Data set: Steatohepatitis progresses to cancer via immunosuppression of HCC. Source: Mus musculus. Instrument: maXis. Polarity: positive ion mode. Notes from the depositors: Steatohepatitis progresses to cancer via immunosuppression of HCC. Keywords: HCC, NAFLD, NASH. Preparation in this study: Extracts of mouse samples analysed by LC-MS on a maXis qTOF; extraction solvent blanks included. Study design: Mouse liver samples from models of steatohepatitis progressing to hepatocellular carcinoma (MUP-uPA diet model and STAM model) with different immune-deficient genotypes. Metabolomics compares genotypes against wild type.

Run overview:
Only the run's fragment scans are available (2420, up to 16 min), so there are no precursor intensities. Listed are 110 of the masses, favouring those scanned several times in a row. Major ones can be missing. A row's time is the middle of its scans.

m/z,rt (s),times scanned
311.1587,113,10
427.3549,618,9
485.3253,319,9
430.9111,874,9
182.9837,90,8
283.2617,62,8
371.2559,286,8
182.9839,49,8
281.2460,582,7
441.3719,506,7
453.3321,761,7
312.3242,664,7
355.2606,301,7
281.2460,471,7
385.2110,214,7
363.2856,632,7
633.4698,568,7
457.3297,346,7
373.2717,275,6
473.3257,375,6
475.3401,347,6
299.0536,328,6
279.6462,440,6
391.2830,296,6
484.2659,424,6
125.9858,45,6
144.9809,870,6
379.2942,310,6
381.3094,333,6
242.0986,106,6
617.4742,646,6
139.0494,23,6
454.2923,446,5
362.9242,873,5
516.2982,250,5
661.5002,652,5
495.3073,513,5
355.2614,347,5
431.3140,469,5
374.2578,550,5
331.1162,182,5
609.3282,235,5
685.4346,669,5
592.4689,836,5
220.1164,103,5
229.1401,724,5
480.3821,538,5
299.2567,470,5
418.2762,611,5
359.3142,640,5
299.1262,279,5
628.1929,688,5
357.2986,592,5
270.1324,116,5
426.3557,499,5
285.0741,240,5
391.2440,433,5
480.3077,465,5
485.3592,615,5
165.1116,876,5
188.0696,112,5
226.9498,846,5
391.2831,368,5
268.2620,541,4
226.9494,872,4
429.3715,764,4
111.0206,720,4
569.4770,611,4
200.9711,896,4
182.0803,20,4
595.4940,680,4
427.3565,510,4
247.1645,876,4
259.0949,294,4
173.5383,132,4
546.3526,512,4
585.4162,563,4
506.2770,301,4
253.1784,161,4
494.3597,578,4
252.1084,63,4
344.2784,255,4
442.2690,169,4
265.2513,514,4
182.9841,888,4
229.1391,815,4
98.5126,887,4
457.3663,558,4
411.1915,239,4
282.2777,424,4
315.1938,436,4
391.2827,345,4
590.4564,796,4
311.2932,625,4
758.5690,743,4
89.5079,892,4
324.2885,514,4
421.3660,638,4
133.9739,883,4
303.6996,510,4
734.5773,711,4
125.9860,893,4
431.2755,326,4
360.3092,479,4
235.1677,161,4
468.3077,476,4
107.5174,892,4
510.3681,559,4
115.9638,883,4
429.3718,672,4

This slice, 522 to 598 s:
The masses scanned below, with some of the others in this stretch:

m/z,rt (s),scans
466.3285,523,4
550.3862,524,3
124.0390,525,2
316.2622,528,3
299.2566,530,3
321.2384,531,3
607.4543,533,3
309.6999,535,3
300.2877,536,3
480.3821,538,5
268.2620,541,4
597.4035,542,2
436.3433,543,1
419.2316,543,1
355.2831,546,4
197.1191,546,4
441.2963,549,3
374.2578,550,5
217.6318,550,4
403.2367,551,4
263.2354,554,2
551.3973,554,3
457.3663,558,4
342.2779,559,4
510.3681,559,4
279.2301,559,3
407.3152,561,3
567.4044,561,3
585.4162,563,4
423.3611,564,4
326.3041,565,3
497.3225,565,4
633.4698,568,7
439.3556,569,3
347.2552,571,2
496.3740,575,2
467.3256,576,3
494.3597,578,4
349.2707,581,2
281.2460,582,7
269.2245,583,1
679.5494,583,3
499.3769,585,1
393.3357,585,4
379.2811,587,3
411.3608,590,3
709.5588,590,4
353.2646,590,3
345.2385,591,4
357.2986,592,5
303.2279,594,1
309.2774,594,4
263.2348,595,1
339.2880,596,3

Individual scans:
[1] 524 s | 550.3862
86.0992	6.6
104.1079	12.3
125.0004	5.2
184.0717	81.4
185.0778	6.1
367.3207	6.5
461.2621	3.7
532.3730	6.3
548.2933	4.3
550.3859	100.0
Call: A weak lead: LPC 20:1, C28H56NO7P, [M+H]+. This scan alone may not settle the call. Confidence 0.69.
Peaks: 184.0717 C5H15NO4P+ | 532.3730 C28H55NO6P+ (loss of H2O) | 550.3859 precursor

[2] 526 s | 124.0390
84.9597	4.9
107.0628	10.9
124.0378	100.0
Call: Best ion formula, uncertain: C6H6NO2+.

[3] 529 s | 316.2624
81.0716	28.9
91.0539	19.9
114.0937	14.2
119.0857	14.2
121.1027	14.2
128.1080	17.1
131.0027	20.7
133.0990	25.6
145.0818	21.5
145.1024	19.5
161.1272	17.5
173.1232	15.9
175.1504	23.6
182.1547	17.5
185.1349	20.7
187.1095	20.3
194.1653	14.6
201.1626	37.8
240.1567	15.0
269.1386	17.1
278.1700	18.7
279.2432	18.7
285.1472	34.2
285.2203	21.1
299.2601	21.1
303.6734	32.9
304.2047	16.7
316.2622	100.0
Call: Best ion formula, uncertain: C21H34NO+. Some main peaks are unassigned, so the spectrum may be mixed.

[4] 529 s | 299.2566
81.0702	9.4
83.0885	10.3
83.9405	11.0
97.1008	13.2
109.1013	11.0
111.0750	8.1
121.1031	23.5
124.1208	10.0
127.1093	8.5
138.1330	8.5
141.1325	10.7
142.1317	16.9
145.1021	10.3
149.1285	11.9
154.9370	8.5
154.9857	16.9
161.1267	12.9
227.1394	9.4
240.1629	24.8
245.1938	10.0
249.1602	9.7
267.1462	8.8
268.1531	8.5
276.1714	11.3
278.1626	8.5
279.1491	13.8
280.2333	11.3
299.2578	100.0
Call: Best ion formula, uncertain: C18H35O3+. Some main peaks are unassigned, so the spectrum may be mixed.

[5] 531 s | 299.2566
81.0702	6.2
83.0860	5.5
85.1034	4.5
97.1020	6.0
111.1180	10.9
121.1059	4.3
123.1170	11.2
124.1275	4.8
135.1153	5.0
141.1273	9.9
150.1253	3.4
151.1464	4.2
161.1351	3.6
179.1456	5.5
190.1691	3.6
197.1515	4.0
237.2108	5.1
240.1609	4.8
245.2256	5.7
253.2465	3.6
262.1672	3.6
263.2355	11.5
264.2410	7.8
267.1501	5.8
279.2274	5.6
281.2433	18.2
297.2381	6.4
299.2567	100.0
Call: Composition C18H35O3+; not identified further. This scan alone may not settle the call.

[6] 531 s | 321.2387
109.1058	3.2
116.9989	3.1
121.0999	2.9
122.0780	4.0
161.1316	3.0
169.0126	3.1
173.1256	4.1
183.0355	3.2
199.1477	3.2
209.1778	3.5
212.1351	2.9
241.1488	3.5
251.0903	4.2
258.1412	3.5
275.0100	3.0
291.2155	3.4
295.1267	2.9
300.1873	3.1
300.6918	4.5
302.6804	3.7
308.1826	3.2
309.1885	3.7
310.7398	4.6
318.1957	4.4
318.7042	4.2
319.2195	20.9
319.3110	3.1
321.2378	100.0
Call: Composition C18H34NaO3+; not identified further. This ion alone may not settle the call.

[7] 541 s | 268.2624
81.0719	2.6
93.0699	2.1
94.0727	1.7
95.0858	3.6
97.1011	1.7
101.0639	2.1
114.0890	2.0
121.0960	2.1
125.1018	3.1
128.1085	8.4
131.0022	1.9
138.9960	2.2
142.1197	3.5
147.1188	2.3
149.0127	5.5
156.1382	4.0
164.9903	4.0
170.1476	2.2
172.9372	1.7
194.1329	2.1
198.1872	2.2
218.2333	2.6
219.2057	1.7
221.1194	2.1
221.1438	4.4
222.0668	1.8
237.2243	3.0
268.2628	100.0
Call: Best ion formula, uncertain: C17H34NO+.

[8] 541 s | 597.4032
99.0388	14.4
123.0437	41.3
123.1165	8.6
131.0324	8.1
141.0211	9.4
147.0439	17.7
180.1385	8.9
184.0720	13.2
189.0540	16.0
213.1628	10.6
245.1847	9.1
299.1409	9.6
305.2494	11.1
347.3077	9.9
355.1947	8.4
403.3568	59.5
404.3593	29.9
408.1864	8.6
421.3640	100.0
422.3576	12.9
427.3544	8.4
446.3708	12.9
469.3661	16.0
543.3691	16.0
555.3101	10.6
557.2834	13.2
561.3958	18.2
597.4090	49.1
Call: Neutral losses: 3 H2O to 543.3691. By mass alone: 123.1165 C9H15+, 123.0437 C7H7O2+.

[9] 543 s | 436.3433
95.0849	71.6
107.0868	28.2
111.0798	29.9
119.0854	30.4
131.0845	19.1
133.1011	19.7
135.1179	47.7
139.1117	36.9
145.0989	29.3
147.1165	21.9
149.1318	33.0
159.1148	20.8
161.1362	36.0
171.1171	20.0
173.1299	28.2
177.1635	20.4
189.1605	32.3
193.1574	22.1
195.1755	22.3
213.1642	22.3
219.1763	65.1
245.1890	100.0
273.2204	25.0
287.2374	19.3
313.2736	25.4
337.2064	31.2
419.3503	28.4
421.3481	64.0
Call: Best ion formula, uncertain: C26H46NO4+. This scan alone may not settle the call.

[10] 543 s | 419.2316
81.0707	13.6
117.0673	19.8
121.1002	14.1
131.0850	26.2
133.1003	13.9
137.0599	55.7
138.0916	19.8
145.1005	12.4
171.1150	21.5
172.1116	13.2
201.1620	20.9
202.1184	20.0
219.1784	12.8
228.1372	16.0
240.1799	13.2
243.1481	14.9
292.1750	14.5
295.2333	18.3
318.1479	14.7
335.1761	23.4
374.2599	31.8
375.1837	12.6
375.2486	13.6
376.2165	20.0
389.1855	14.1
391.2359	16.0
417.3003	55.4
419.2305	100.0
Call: Neutral losses: CO to 391.2359. By mass alone: 172.1116 C12H14N+, 145.1005 C11H13+, 138.0916 C8H12NO+, 137.0599 C8H9O2+, 133.1003 C10H13+, 131.0850 C10H11+, 121.1002 C9H13+.

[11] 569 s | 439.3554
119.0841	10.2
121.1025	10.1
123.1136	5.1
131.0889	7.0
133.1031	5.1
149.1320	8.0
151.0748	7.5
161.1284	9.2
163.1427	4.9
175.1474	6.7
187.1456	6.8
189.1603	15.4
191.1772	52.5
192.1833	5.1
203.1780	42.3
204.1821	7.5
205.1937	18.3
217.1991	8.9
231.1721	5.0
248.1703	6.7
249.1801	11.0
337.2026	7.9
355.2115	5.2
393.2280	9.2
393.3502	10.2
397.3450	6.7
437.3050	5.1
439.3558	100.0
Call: Composition C30H47O2+; not identified further. Confidence 1.00. Class: Prenol lipids.
Peaks: 119.0841 C9H11+ | 149.1320 C11H17+ | 151.0748 C9H11O2+ | 175.1474 C13H19+ | 191.1772 C14H23+ | 203.1780 C15H23+ | 205.1937 C15H25+ | 231.1721 C16H23O+ | 393.3502 C29H45+ (loss of CH2O2) | 397.3450 C28H45O+ (loss of C2H2O) | 439.3558 precursor

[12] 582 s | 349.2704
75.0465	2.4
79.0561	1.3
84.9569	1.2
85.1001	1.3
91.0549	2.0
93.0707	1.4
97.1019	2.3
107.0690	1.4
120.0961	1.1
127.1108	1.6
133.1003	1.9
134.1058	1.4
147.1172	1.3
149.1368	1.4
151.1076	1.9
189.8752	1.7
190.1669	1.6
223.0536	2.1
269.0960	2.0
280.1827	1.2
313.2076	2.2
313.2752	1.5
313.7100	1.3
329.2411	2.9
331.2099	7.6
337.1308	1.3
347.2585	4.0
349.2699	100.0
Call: By mass alone: 133.1003 C10H13+, 107.0690 C4H11O3+, 85.1001 C6H13+.

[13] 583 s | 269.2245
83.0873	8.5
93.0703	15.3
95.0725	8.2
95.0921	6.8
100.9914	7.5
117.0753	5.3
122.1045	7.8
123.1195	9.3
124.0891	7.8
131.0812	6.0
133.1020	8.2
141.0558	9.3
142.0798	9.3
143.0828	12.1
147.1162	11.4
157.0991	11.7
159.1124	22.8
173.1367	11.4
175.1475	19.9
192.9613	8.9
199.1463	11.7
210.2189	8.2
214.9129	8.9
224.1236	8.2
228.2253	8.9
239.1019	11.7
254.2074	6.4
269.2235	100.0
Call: Best ion formula, uncertain: C20H29+. Possibly formed in the source.

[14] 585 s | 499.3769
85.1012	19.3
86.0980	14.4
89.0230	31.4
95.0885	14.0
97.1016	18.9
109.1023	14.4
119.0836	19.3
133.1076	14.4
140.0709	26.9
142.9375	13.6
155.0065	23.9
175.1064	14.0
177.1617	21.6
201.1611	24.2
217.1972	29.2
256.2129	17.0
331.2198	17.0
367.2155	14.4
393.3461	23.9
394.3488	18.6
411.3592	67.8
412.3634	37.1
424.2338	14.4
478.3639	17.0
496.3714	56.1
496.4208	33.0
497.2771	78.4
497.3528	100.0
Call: By mass alone: 140.0709 C7H10NO2+, 97.1016 C7H13+, 89.0230 C3H5O3+, 85.1012 C6H13+.

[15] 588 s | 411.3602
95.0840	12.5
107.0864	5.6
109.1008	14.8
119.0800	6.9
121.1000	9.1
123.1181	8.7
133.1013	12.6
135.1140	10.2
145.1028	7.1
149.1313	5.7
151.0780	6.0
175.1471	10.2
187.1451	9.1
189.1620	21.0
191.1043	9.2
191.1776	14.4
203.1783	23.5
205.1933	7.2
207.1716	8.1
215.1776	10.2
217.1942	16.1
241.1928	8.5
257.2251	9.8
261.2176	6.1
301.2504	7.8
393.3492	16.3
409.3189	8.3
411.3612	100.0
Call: C29H47O+; most likely C29H46O as [M+H]+. No structure assigned. Confidence 0.81.
Ranked candidates for C29H46O [M+H]+: CC1(C)CCC2CCC3(C)C(=CCC4C5(C)CCC(=O)C(C)(C)C5CCC43C)C2C1: 29% | CC1CCC2(C)CCC3(C)C(=CCC4C5(C)CCC(=O)C(C)C5CCC43C)C2C1C: 3% | none of these: 68%
Peaks: 95.0840 C7H11+ | 109.1008 C8H13+ | 121.1000 C9H13+ | 133.1013 C10H13+ | 149.1313 C11H17+ | 175.1471 C13H19+ | 189.1620 C14H21+ | 191.1776 C14H23+ | 203.1783 C15H23+ | 205.1933 C15H25+ | 207.1716 C14H23O+ | 215.1776 C16H23+ (loss of C13H24O) | 217.1942 C16H25+ (loss of C13H22O) | 241.1928 C18H25+ (loss of C11H22O) | 257.2251 C19H29+ (loss of C10H18O) | 301.2504 C21H33O+ (loss of C8H14) | 393.3492 C29H45+ (loss of H2O) | 411.3612 precursor

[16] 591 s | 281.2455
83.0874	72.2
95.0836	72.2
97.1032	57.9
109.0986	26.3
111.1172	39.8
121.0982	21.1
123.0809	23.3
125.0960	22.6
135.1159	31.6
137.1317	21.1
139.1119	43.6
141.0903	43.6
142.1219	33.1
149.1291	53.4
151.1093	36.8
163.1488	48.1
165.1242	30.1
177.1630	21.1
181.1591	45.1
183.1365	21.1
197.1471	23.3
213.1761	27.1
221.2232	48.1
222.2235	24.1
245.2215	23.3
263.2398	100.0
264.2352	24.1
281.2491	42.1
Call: Composition C18H33O2+; not identified further. This scan alone may not settle the call. Some main peaks are unassigned, so the spectrum may be mixed.

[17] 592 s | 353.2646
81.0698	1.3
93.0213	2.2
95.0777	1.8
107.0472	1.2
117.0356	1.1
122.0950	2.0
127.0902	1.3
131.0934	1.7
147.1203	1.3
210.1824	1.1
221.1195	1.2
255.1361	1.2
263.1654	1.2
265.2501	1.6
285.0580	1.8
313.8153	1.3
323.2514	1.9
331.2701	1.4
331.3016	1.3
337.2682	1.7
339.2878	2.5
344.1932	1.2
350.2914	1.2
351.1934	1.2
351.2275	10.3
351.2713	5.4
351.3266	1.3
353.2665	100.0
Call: Best ion formula, uncertain: C19H38NaO4+. This ion alone may not settle the call.

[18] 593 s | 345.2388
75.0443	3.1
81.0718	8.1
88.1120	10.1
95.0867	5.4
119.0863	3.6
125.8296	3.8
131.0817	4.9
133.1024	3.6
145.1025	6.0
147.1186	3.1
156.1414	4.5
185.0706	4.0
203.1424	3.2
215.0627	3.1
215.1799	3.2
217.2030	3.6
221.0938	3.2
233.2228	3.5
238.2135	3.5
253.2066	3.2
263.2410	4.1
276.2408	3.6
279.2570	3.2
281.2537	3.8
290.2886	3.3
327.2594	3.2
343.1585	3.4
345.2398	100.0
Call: By mass alone: 88.1120 C5H14N+, 75.0443 C3H7O2+.

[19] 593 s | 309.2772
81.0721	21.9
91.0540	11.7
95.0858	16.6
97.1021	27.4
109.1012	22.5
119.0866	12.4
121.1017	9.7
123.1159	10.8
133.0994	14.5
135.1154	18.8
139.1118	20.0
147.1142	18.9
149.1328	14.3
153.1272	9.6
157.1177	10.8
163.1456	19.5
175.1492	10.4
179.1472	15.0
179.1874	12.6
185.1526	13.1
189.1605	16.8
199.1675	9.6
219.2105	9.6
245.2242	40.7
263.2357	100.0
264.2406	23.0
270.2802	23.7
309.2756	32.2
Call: A weak lead: FA 18:2 ethyl ester, C20H36O2, [M+H]+. Confidence 0.58.
Peaks: 91.0540 C7H7+ | 95.0858 C7H11+ | 109.1012 C8H13+ | 123.1159 C9H15+ (loss of C11H22O2) | 133.0994 C10H13+ | 135.1154 C10H15+ (loss of C10H22O2) | 139.1118 C9H15O+ (loss of C11H22O) | 153.1272 C10H17O+ (loss of C10H20O) | 185.1526 C11H21O2+ (loss of C9H16) | 199.1675 C12H23O2+ (loss of C8H14) | 219.2105 C16H27+ (loss of C4H10O2) | 245.2242 C18H29+ | 263.2357 C18H31O+ (loss of C2H6O) | 309.2756 precursor

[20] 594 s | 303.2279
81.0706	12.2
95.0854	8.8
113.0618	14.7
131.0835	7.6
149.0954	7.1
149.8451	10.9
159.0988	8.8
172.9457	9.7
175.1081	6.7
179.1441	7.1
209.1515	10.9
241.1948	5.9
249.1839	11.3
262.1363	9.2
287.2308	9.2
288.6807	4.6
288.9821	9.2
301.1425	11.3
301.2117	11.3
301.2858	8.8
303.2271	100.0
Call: Best ion formula, uncertain: C18H32NaO2+. This scan alone may not settle the call.

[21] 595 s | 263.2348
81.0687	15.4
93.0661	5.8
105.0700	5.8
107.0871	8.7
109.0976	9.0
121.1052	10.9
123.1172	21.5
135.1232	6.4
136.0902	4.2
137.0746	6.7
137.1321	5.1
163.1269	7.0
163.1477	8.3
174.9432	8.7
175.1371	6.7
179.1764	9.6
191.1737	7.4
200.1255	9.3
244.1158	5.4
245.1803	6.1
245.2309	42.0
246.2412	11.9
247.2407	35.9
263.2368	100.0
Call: Composition C18H31O+; not identified further. This scan alone may not settle the call.

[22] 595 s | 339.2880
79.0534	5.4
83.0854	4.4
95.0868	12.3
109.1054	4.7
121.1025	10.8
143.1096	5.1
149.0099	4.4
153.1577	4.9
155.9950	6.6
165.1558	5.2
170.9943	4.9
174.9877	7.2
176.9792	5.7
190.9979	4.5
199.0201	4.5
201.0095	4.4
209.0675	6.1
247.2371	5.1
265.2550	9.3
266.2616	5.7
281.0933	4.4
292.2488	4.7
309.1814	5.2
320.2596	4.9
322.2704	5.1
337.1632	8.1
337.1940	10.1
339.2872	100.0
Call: Best ion formula, uncertain: C21H39O3+.

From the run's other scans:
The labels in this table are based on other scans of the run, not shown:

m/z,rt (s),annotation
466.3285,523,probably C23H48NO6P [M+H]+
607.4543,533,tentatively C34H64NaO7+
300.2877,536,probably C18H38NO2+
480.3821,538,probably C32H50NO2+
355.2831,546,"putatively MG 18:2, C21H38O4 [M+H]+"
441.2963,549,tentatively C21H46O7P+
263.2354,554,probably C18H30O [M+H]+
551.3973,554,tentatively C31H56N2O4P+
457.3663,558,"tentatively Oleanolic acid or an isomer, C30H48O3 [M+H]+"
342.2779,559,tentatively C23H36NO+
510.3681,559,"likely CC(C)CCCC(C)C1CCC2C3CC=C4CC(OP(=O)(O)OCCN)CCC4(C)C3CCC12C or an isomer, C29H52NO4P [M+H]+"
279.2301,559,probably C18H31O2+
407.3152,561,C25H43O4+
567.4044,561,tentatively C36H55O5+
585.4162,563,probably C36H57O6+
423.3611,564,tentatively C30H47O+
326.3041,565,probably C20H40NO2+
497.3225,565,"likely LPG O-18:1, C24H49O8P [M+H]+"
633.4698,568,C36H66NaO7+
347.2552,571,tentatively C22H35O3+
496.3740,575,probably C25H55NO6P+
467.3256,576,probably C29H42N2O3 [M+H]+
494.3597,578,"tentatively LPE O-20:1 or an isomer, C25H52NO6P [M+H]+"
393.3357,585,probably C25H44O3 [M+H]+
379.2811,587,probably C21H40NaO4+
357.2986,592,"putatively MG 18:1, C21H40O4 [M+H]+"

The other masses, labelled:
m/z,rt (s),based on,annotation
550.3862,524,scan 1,"tentatively LPC 20:1, C28H56NO7P [M+H]+"
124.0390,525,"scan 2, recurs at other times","tentatively C6H6NO2+ (perhaps background, or a peak's tail)"
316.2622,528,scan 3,tentatively C21H34NO+ (the spectrum may be mixed)
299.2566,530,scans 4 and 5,tentatively C18H35O3+ (the spectrum may be mixed)
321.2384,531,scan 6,probably C18H34NaO3+
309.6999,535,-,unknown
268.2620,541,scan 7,tentatively C17H34NO+
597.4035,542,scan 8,unknown
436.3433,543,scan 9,tentatively C26H46NO4+
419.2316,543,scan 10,unknown
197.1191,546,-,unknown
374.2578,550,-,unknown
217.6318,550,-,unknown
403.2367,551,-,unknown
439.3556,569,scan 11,C30H47O2+
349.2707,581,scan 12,unknown
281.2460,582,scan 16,probably C18H33O2+ (the spectrum may be mixed)
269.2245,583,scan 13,tentatively C20H29+
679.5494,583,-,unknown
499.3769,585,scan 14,unknown
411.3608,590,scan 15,probably C29H46O [M+H]+
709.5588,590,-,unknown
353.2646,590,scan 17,tentatively C19H38NaO4+
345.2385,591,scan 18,unknown
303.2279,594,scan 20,tentatively C18H32NaO2+
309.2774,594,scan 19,"tentatively FA 18:2 ethyl ester, C20H36O2 [M+H]+"
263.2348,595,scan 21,probably C18H31O+
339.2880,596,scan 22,tentatively C21H39O3+